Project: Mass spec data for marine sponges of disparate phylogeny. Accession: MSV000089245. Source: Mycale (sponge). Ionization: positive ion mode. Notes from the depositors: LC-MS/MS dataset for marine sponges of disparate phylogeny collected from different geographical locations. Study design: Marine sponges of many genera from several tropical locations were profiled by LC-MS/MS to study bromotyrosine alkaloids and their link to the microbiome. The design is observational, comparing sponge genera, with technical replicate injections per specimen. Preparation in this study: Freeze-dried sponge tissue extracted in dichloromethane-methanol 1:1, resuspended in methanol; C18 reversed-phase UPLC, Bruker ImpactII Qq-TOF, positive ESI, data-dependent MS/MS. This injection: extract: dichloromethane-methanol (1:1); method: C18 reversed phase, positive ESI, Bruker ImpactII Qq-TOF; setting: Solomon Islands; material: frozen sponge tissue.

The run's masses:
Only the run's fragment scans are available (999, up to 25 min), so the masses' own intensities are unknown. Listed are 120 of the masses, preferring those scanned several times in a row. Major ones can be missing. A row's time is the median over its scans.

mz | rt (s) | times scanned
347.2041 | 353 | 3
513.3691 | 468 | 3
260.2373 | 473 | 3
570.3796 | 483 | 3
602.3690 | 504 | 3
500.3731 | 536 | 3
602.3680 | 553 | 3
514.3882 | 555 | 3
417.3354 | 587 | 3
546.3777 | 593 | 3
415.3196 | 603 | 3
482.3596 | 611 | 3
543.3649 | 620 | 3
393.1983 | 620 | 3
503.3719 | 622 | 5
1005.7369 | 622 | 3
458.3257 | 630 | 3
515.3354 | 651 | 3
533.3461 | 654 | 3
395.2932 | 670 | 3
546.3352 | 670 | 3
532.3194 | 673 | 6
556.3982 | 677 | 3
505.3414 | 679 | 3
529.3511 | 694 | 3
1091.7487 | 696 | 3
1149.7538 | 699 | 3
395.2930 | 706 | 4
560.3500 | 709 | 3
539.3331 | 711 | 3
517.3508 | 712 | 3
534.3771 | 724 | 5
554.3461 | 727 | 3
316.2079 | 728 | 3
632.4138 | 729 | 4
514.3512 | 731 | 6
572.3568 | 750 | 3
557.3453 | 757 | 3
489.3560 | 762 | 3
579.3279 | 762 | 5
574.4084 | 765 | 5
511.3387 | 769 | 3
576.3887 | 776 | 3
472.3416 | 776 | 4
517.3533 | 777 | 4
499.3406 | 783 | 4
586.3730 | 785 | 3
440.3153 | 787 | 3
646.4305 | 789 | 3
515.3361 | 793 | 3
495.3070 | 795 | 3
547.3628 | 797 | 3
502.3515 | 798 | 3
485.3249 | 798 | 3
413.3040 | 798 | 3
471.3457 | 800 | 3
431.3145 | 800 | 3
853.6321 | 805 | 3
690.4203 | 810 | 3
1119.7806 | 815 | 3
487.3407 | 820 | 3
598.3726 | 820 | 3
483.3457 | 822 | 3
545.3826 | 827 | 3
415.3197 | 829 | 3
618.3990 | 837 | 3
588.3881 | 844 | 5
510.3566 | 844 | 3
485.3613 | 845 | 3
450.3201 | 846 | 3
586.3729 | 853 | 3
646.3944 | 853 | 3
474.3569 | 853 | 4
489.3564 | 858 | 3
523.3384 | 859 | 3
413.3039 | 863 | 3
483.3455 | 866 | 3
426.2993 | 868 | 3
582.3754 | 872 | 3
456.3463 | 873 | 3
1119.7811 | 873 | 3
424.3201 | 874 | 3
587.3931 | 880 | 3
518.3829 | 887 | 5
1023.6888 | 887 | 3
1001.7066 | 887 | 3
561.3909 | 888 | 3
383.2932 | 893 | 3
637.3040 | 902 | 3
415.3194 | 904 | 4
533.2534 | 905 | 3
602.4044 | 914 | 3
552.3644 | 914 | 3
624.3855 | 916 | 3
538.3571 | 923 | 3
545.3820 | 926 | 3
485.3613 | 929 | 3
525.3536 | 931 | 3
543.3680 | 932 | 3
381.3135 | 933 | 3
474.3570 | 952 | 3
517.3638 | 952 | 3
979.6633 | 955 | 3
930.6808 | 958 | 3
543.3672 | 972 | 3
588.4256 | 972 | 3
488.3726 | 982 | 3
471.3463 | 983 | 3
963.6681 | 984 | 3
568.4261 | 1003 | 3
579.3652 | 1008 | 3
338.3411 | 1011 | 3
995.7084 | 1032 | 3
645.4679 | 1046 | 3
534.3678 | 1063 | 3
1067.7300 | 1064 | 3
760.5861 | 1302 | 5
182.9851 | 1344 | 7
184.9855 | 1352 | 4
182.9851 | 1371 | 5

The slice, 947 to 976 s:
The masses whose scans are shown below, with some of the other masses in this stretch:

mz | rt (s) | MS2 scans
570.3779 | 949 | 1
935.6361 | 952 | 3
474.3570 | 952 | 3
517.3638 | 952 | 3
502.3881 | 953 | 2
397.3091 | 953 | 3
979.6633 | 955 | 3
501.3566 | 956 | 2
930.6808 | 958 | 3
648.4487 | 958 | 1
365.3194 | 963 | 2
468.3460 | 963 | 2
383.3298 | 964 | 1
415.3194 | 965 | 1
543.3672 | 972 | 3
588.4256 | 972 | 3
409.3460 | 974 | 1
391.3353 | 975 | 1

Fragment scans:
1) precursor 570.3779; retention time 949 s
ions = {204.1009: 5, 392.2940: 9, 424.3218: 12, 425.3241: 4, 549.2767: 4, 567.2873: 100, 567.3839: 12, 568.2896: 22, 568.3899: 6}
Ion formula probably C32H53NNaO6+. Another ion of the same compound would help confirm this. Some main peaks are unassigned, so the spectrum may be mixed.

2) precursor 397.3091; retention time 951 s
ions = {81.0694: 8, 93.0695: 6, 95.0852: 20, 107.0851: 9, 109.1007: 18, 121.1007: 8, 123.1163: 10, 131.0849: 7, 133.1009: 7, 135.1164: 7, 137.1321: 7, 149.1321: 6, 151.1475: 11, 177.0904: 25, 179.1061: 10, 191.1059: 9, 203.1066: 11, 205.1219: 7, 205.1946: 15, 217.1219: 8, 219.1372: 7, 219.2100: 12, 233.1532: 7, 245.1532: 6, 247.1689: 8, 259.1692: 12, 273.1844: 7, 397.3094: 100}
Composition C27H41O2+; not identified further. Class: Prenol lipids. Possibly formed in the source.
Fragment ions:
  397.3094 = C27H41O2+ (precursor)
  273.1844 = C18H25O2+
  259.1692 = C17H23O2+
  247.1689 = C16H23O2+
  245.1532 = C16H21O2+
  233.1532 = C15H21O2+
  219.2100 = C16H27+
  219.1372 = C14H19O2+
  217.1219 = C14H17O2+
  205.1219 = C13H17O2+
  203.1066 = C13H15O2+
  191.1059 = C12H15O2+
  179.1061 = C11H15O2+
  177.0904 = C11H13O2+
  149.1321 = C11H17+
  133.1009 = C10H13+
  131.0849 = C10H11+
  109.1007 = C8H13+
  107.0851 = C8H11+
  95.0852 = C7H11+
  93.0695 = C7H9+
  81.0694 = C6H9+

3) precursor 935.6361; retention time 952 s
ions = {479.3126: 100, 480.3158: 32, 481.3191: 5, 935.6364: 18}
Ion formula probably C58H88NaO8+.

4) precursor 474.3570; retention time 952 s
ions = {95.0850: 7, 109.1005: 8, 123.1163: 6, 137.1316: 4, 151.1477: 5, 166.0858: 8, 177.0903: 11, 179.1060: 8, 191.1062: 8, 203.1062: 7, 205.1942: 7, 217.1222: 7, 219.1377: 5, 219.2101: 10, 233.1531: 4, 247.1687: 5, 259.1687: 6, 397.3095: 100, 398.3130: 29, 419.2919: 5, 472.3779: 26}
[M+NH4]+ of C29H44O4; a weak lead is CCC1(C)CCCC2(C)C1CCC1(C)C2CC(OC(C)=O)C2(C)C3=C(CCC12)C(C)OC3=O or something close to it. Class: Prenol lipids.
Fragment ions:
  397.3095 = C27H41O2+
  259.1687 = C17H23O2+
  247.1687 = C16H23O2+
  233.1531 = C15H21O2+
  219.2101 = C16H27+
  219.1377 = C14H19O2+
  217.1222 = C14H17O2+
  203.1062 = C13H15O2+
  191.1062 = C12H15O2+
  179.1060 = C11H15O2+
  177.0903 = C11H13O2+
  166.0858 = C9H12NO2+
  109.1005 = C8H13+
  95.0850 = C7H11+
Ranked candidates for C29H44O4 [M+NH4]+:
  CCC1(C)CCCC2(C)C1CCC1(C)C2CC(OC(C)=O)C2(C)C3=C(CCC12)C(C)OC3=O 0.25
  something else 0.75

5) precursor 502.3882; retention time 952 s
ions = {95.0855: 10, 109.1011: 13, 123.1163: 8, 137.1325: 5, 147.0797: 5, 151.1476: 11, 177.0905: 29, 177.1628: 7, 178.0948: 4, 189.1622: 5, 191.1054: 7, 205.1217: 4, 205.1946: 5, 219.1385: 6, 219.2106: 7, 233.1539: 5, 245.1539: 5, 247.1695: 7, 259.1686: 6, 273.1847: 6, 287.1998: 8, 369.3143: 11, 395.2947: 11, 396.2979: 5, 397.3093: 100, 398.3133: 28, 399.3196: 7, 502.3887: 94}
Ion C31H52NO4+, likely [M+NH4]+ of C31H48O4; structure open.
Fragment ions:
  502.3887 = C31H52NO4+ (precursor)
  397.3093 = C27H41O2+
  369.3143 = C26H41O+
  287.1998 = C19H27O2+
  273.1847 = C18H25O2+
  259.1686 = C17H23O2+
  247.1695 = C16H23O2+
  245.1539 = C16H21O2+
  233.1539 = C15H21O2+
  219.2106 = C16H27+
  219.1385 = C14H19O2+
  205.1217 = C13H17O2+
  191.1054 = C12H15O2+
  189.1622 = C14H21+
  177.1628 = C13H21+
  177.0905 = C11H13O2+
  147.0797 = C10H11O+
  109.1011 = C8H13+
  95.0855 = C7H11+
Ranked candidates for C31H48O4 [M+NH4]+:
  CCCC(=O)OC1CC2C3(C)CCCC(C)(CC)C3CCC2(C)C2CCC3=C(C(=O)OC3C)C12C (in silico) 0.12
  something else 0.88

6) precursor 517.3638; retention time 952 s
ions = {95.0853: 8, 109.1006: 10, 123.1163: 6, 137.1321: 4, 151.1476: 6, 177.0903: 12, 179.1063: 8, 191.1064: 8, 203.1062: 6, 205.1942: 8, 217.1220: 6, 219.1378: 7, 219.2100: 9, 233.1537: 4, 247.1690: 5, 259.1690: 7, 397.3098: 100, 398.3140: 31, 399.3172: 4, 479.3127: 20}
By mass alone: 109.1006 C8H13+, 95.0853 C7H11+. Formula candidates: C28H54O6P+, score 0.32; C30H49N2O5+, score 0.19. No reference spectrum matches.

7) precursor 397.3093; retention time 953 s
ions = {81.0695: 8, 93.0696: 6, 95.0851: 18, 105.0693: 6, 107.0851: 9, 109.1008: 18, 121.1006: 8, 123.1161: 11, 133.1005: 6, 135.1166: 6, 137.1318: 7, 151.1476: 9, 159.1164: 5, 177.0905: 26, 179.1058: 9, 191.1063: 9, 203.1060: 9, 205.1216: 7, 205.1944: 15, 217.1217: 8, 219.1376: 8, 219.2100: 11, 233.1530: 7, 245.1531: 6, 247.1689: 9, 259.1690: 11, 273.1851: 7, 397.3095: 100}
Composition C27H41O2+; not identified further. Class: Prenol lipids.
Fragment ions:
  397.3095 = C27H41O2+ (precursor)
  273.1851 = C18H25O2+
  259.1690 = C17H23O2+
  247.1689 = C16H23O2+
  245.1531 = C16H21O2+
  233.1530 = C15H21O2+
  219.2100 = C16H27+
  219.1376 = C14H19O2+
  217.1217 = C14H17O2+
  205.1216 = C13H17O2+
  203.1060 = C13H15O2+
  191.1063 = C12H15O2+
  179.1058 = C11H15O2+
  177.0905 = C11H13O2+
  159.1164 = C12H15+
  133.1005 = C10H13+
  109.1008 = C8H13+
  107.0851 = C8H11+
  105.0693 = C8H9+
  95.0851 = C7H11+
  93.0696 = C7H9+
  81.0695 = C6H9+

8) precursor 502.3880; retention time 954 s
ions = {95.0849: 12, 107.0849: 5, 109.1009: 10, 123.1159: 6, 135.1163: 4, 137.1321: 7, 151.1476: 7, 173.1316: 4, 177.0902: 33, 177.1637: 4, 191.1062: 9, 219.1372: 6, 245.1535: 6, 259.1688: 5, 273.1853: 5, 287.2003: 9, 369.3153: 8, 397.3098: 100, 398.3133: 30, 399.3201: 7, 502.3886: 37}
Ion C31H52NO4+, likely [M+NH4]+ of C31H48O4; structure open.
Fragment ions:
  502.3886 = C31H52NO4+ (precursor)
  397.3098 = C27H41O2+
  369.3153 = C26H41O+
  287.2003 = C19H27O2+
  273.1853 = C18H25O2+
  259.1688 = C17H23O2+
  245.1535 = C16H21O2+
  219.1372 = C14H19O2+
  191.1062 = C12H15O2+
  177.1637 = C13H21+
  177.0902 = C11H13O2+
  173.1316 = C13H17+
  109.1009 = C8H13+
  107.0849 = C8H11+
  95.0849 = C7H11+
Ranked candidates for C31H48O4 [M+NH4]+:
  CCCC(=O)OC1CC2C3(C)CCCC(C)(CC)C3CCC2(C)C2CCC3=C(C(=O)OC3C)C12C (in silico) 0.12
  something else 0.88

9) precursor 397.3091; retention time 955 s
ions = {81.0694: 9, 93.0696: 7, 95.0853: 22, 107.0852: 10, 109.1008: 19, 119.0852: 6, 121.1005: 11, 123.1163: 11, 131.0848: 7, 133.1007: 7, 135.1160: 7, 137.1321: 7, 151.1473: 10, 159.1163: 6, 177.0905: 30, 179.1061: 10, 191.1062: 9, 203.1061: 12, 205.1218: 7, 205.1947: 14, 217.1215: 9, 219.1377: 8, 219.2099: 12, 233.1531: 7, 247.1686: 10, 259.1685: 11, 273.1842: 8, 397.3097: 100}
Composition C27H41O2+; not identified further. Class: Prenol lipids.
Fragment ions:
  397.3097 = C27H41O2+ (precursor)
  273.1842 = C18H25O2+
  259.1685 = C17H23O2+
  247.1686 = C16H23O2+
  233.1531 = C15H21O2+
  219.2099 = C16H27+
  219.1377 = C14H19O2+
  217.1215 = C14H17O2+
  205.1218 = C13H17O2+
  203.1061 = C13H15O2+
  191.1062 = C12H15O2+
  179.1061 = C11H15O2+
  177.0905 = C11H13O2+
  159.1163 = C12H15+
  133.1007 = C10H13+
  131.0848 = C10H11+
  119.0852 = C9H11+
  109.1008 = C8H13+
  107.0852 = C8H11+
  95.0853 = C7H11+
  93.0696 = C7H9+
  81.0694 = C6H9+

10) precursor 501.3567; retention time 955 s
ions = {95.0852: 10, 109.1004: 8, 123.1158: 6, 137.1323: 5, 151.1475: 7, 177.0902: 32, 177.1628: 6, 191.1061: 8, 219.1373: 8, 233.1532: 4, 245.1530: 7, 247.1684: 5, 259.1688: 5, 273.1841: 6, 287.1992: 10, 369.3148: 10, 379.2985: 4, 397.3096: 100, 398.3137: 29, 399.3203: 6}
[M+H]+ of C31H48O5; a weak lead is CCC1(C)CCCC2(C)C1CCC1(C)C2CC(OC(=O)CC(C)O)C2(C)C3=C(CCC12)C(C)OC3=O or something close to it. Class: Prenol lipids.
Fragment ions:
  397.3096 = C27H41O2+
  379.2985 = C27H39O+
  369.3148 = C26H41O+
  287.1992 = C19H27O2+
  273.1841 = C18H25O2+
  259.1688 = C17H23O2+
  247.1684 = C16H23O2+
  245.1530 = C16H21O2+
  233.1532 = C15H21O2+
  219.1373 = C14H19O2+
  191.1061 = C12H15O2+
  177.1628 = C13H21+
  177.0902 = C11H13O2+
  109.1004 = C8H13+
  95.0852 = C7H11+
Ranked candidates for C31H48O5 [M+H]+:
  CCC1(C)CCCC2(C)C1CCC1(C)C2CC(OC(=O)CC(C)O)C2(C)C3=C(CCC12)C(C)OC3=O 0.24
  something else 0.76

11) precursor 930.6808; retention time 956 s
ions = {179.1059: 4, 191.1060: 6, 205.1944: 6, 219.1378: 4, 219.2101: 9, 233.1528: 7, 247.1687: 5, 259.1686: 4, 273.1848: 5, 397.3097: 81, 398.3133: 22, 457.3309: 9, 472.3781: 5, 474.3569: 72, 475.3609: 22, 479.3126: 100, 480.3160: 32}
Ion C58H92NO8+, likely [2M+NH4]+ of C29H44O4; structure open. Class: Prenol lipids. Another ion of the same compound would help confirm this.
Fragment ions:
  479.3126 = C31H43O4+
  474.3569 = C29H48NO4+
  472.3781 = C30H50NO3+
  457.3309 = C29H45O4+
  397.3097 = C27H41O2+
  273.1848 = C18H25O2+
  259.1686 = C17H23O2+
  247.1687 = C16H23O2+
  233.1528 = C15H21O2+
  219.2101 = C16H27+
  219.1378 = C14H19O2+
  191.1060 = C12H15O2+
  179.1059 = C11H15O2+

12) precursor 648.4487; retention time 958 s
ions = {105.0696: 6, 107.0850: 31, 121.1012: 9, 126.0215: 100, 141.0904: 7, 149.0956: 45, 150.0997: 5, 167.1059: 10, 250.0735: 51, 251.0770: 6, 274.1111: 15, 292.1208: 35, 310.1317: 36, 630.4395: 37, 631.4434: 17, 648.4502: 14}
Mass differences fit H2O to 630.4395. By mass alone: 107.0850 C8H11+, 105.0696 C8H9+. Formula candidates: C34H66NO8S+, score 0.36. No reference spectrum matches.

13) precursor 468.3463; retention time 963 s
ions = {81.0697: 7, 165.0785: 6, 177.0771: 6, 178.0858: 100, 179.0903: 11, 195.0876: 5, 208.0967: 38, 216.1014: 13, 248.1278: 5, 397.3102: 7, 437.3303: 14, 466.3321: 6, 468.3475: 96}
Formula candidates: C30H46NO3+, score 0.72. Top candidate: [M+H]+ of C30H45NO3. Under C30H46NO3+: fragment formulas: 397.3102 C27H41O2+, 248.1278 C14H18NO3+, 216.1014 C13H14NO2+, 208.0967 C11H14NO3+, 178.0858 C10H12NO2+, 81.0697 C6H9+. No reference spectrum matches.

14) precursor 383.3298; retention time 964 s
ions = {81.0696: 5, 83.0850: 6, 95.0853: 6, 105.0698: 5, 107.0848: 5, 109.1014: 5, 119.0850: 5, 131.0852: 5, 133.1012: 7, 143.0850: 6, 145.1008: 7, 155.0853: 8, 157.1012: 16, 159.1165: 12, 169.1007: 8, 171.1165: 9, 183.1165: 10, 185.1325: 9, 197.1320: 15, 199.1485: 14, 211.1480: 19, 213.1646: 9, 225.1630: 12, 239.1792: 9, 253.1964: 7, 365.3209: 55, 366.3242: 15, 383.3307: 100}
Composition C27H43O+; not identified further. Class: Steroids and steroid derivatives.
Fragment ions:
  383.3307 = C27H43O+ (precursor)
  365.3209 = C27H41+
  253.1964 = C19H25+
  239.1792 = C18H23+
  225.1630 = C17H21+
  213.1646 = C16H21+
  211.1480 = C16H19+
  199.1485 = C15H19+
  197.1320 = C15H17+
  185.1325 = C14H17+
  183.1165 = C14H15+
  171.1165 = C13H15+
  169.1007 = C13H13+
  159.1165 = C12H15+
  157.1012 = C12H13+
  155.0853 = C12H11+
  145.1008 = C11H13+
  143.0850 = C11H11+
  133.1012 = C10H13+
  131.0852 = C10H11+
  119.0850 = C9H11+
  109.1014 = C8H13+
  107.0848 = C8H11+
  105.0698 = C8H9+
  95.0853 = C7H11+
  83.0850 = C6H11+
  81.0696 = C6H9+
Ranked candidates:
  CC(C)CCCC(C)C1CC=C2C3=C(CCC21C)C1(C)CCC(O)CC1=CC3 as [M+H]+ 0.08
  CC(C)CCCC(C)C1CCC2C3C(O)C=C4CC(O)CCC4(C)C3CC(O)C12C as [M+H-2H2O]+ 0.06
  something else 0.86

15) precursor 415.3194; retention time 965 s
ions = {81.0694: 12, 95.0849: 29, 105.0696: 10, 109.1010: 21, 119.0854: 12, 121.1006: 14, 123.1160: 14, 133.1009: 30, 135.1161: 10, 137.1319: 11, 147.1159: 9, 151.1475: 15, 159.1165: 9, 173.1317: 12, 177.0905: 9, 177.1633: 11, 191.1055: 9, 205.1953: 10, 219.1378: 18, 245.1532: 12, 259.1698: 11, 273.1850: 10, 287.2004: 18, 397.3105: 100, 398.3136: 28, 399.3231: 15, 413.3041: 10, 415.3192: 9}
Composition C27H43O3+; not identified further.
Fragment ions:
  415.3192 = C27H43O3+ (precursor)
  397.3105 = C27H41O2+
  287.2004 = C19H27O2+
  273.1850 = C18H25O2+
  259.1698 = C17H23O2+
  245.1532 = C16H21O2+
  219.1378 = C14H19O2+
  191.1055 = C12H15O2+
  177.1633 = C13H21+
  177.0905 = C11H13O2+
  173.1317 = C13H17+
  159.1165 = C12H15+
  147.1159 = C11H15+
  133.1009 = C10H13+
  119.0854 = C9H11+
  109.1010 = C8H13+
  105.0696 = C8H9+
  95.0849 = C7H11+
  81.0694 = C6H9+
Ranked candidates for C27H42O3 [M+H]+:
  CCC1(C)CCCC2(C)C1CCC1(C)C2CC(O)C2(C)C3=C(CCC12)C(C)OC3=O 0.15
  something else 0.85

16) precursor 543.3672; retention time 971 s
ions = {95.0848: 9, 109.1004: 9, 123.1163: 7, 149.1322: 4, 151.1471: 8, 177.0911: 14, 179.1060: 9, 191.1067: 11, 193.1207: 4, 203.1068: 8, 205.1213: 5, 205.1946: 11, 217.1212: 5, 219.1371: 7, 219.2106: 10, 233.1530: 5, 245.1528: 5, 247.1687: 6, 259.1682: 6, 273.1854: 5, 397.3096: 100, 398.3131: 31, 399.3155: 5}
Ion C33H51O6+, likely [M+H]+ of C33H50O6; structure open. Class: Prenol lipids.
Fragment ions:
  397.3096 = C27H41O2+
  273.1854 = C18H25O2+
  259.1682 = C17H23O2+
  247.1687 = C16H23O2+
  245.1528 = C16H21O2+
  233.1530 = C15H21O2+
  219.2106 = C16H27+
  219.1371 = C14H19O2+
  217.1212 = C14H17O2+
  205.1213 = C13H17O2+
  203.1068 = C13H15O2+
  193.1207 = C12H17O2+
  191.1067 = C12H15O2+
  179.1060 = C11H15O2+
  177.0911 = C11H13O2+
  149.1322 = C11H17+
  109.1004 = C8H13+
  95.0848 = C7H11+

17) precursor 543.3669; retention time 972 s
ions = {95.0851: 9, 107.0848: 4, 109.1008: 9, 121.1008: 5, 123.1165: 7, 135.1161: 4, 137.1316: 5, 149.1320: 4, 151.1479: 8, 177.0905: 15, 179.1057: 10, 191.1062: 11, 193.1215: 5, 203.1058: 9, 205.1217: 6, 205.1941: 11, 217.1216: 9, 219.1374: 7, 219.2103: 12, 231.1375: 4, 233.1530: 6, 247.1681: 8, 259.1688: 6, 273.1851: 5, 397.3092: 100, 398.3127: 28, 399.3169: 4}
Ion C33H51O6+, likely [M+H]+ of C33H50O6; structure open. Class: Prenol lipids.
Fragment ions:
  397.3092 = C27H41O2+
  273.1851 = C18H25O2+
  259.1688 = C17H23O2+
  247.1681 = C16H23O2+
  233.1530 = C15H21O2+
  231.1375 = C15H19O2+
  219.2103 = C16H27+
  219.1374 = C14H19O2+
  217.1216 = C14H17O2+
  205.1217 = C13H17O2+
  203.1058 = C13H15O2+
  193.1215 = C12H17O2+
  191.1062 = C12H15O2+
  179.1057 = C11H15O2+
  177.0905 = C11H13O2+
  149.1320 = C11H17+
  109.1008 = C8H13+
  107.0848 = C8H11+
  95.0851 = C7H11+

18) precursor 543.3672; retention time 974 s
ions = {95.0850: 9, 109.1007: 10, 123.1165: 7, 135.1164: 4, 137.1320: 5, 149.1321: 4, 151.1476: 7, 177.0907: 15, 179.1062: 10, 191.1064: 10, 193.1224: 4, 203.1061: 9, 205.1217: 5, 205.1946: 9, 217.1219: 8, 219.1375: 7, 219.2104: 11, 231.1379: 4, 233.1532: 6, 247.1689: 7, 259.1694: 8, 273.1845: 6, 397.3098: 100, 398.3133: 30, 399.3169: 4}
Ion C33H51O6+, likely [M+H]+ of C33H50O6; structure open. Class: Prenol lipids.
Fragment ions:
  397.3098 = C27H41O2+
  273.1845 = C18H25O2+
  259.1694 = C17H23O2+
  247.1689 = C16H23O2+
  233.1532 = C15H21O2+
  231.1379 = C15H19O2+
  219.2104 = C16H27+
  219.1375 = C14H19O2+
  217.1219 = C14H17O2+
  205.1217 = C13H17O2+
  203.1061 = C13H15O2+
  193.1224 = C12H17O2+
  191.1064 = C12H15O2+
  179.1062 = C11H15O2+
  177.0907 = C11H13O2+
  149.1321 = C11H17+
  109.1007 = C8H13+
  95.0850 = C7H11+

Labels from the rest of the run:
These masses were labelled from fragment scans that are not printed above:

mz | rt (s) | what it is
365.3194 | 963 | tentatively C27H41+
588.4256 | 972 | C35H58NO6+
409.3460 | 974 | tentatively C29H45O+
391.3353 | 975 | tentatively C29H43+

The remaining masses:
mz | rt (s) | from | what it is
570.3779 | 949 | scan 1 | tentatively C32H53NNaO6+ (the spectrum may be mixed)
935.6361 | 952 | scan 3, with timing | probably [2M+Na]+ of the molecule that gives 474.3570 (C29H44O4)
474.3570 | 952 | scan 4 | tentatively CCC1(C)CCCC2(C)C1CCC1(C)C2CC(OC(C)=O)C2(C)C3=C(CCC12)C(C)OC3=O or an isomer, C29H44O4 [M+NH4]+
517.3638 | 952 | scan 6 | unassigned
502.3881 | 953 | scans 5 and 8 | probably C31H48O4 [M+NH4]+
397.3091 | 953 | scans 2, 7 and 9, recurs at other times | C27H41O2+ (perhaps background, or a peak's tail)
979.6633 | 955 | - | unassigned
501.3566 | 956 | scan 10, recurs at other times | tentatively CCC1(C)CCCC2(C)C1CCC1(C)C2CC(OC(=O)CC(C)O)C2(C)C3=C(CCC12)C(C)OC3=O or an isomer, C31H48O5 [M+H]+ (perhaps background, or a peak's tail)
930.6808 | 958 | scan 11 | probably C29H44O4 [2M+NH4]+
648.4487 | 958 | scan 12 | unassigned
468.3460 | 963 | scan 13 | unassigned
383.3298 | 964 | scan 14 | C27H43O+
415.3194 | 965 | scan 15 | C27H43O3+
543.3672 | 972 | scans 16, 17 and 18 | probably C33H50O6 [M+H]+

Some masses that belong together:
- At 952 s, 2 masses probably come from one molecule, tentatively CCC1(C)CCCC2(C)C1CCC1(C)C2CC(OC(C)=O)C2(C)C3=C(CCC12)C(C)OC3=O or an isomer (C29H44O4): 474.3570 [M+NH4]+ and 935.6361 [2M+Na]+.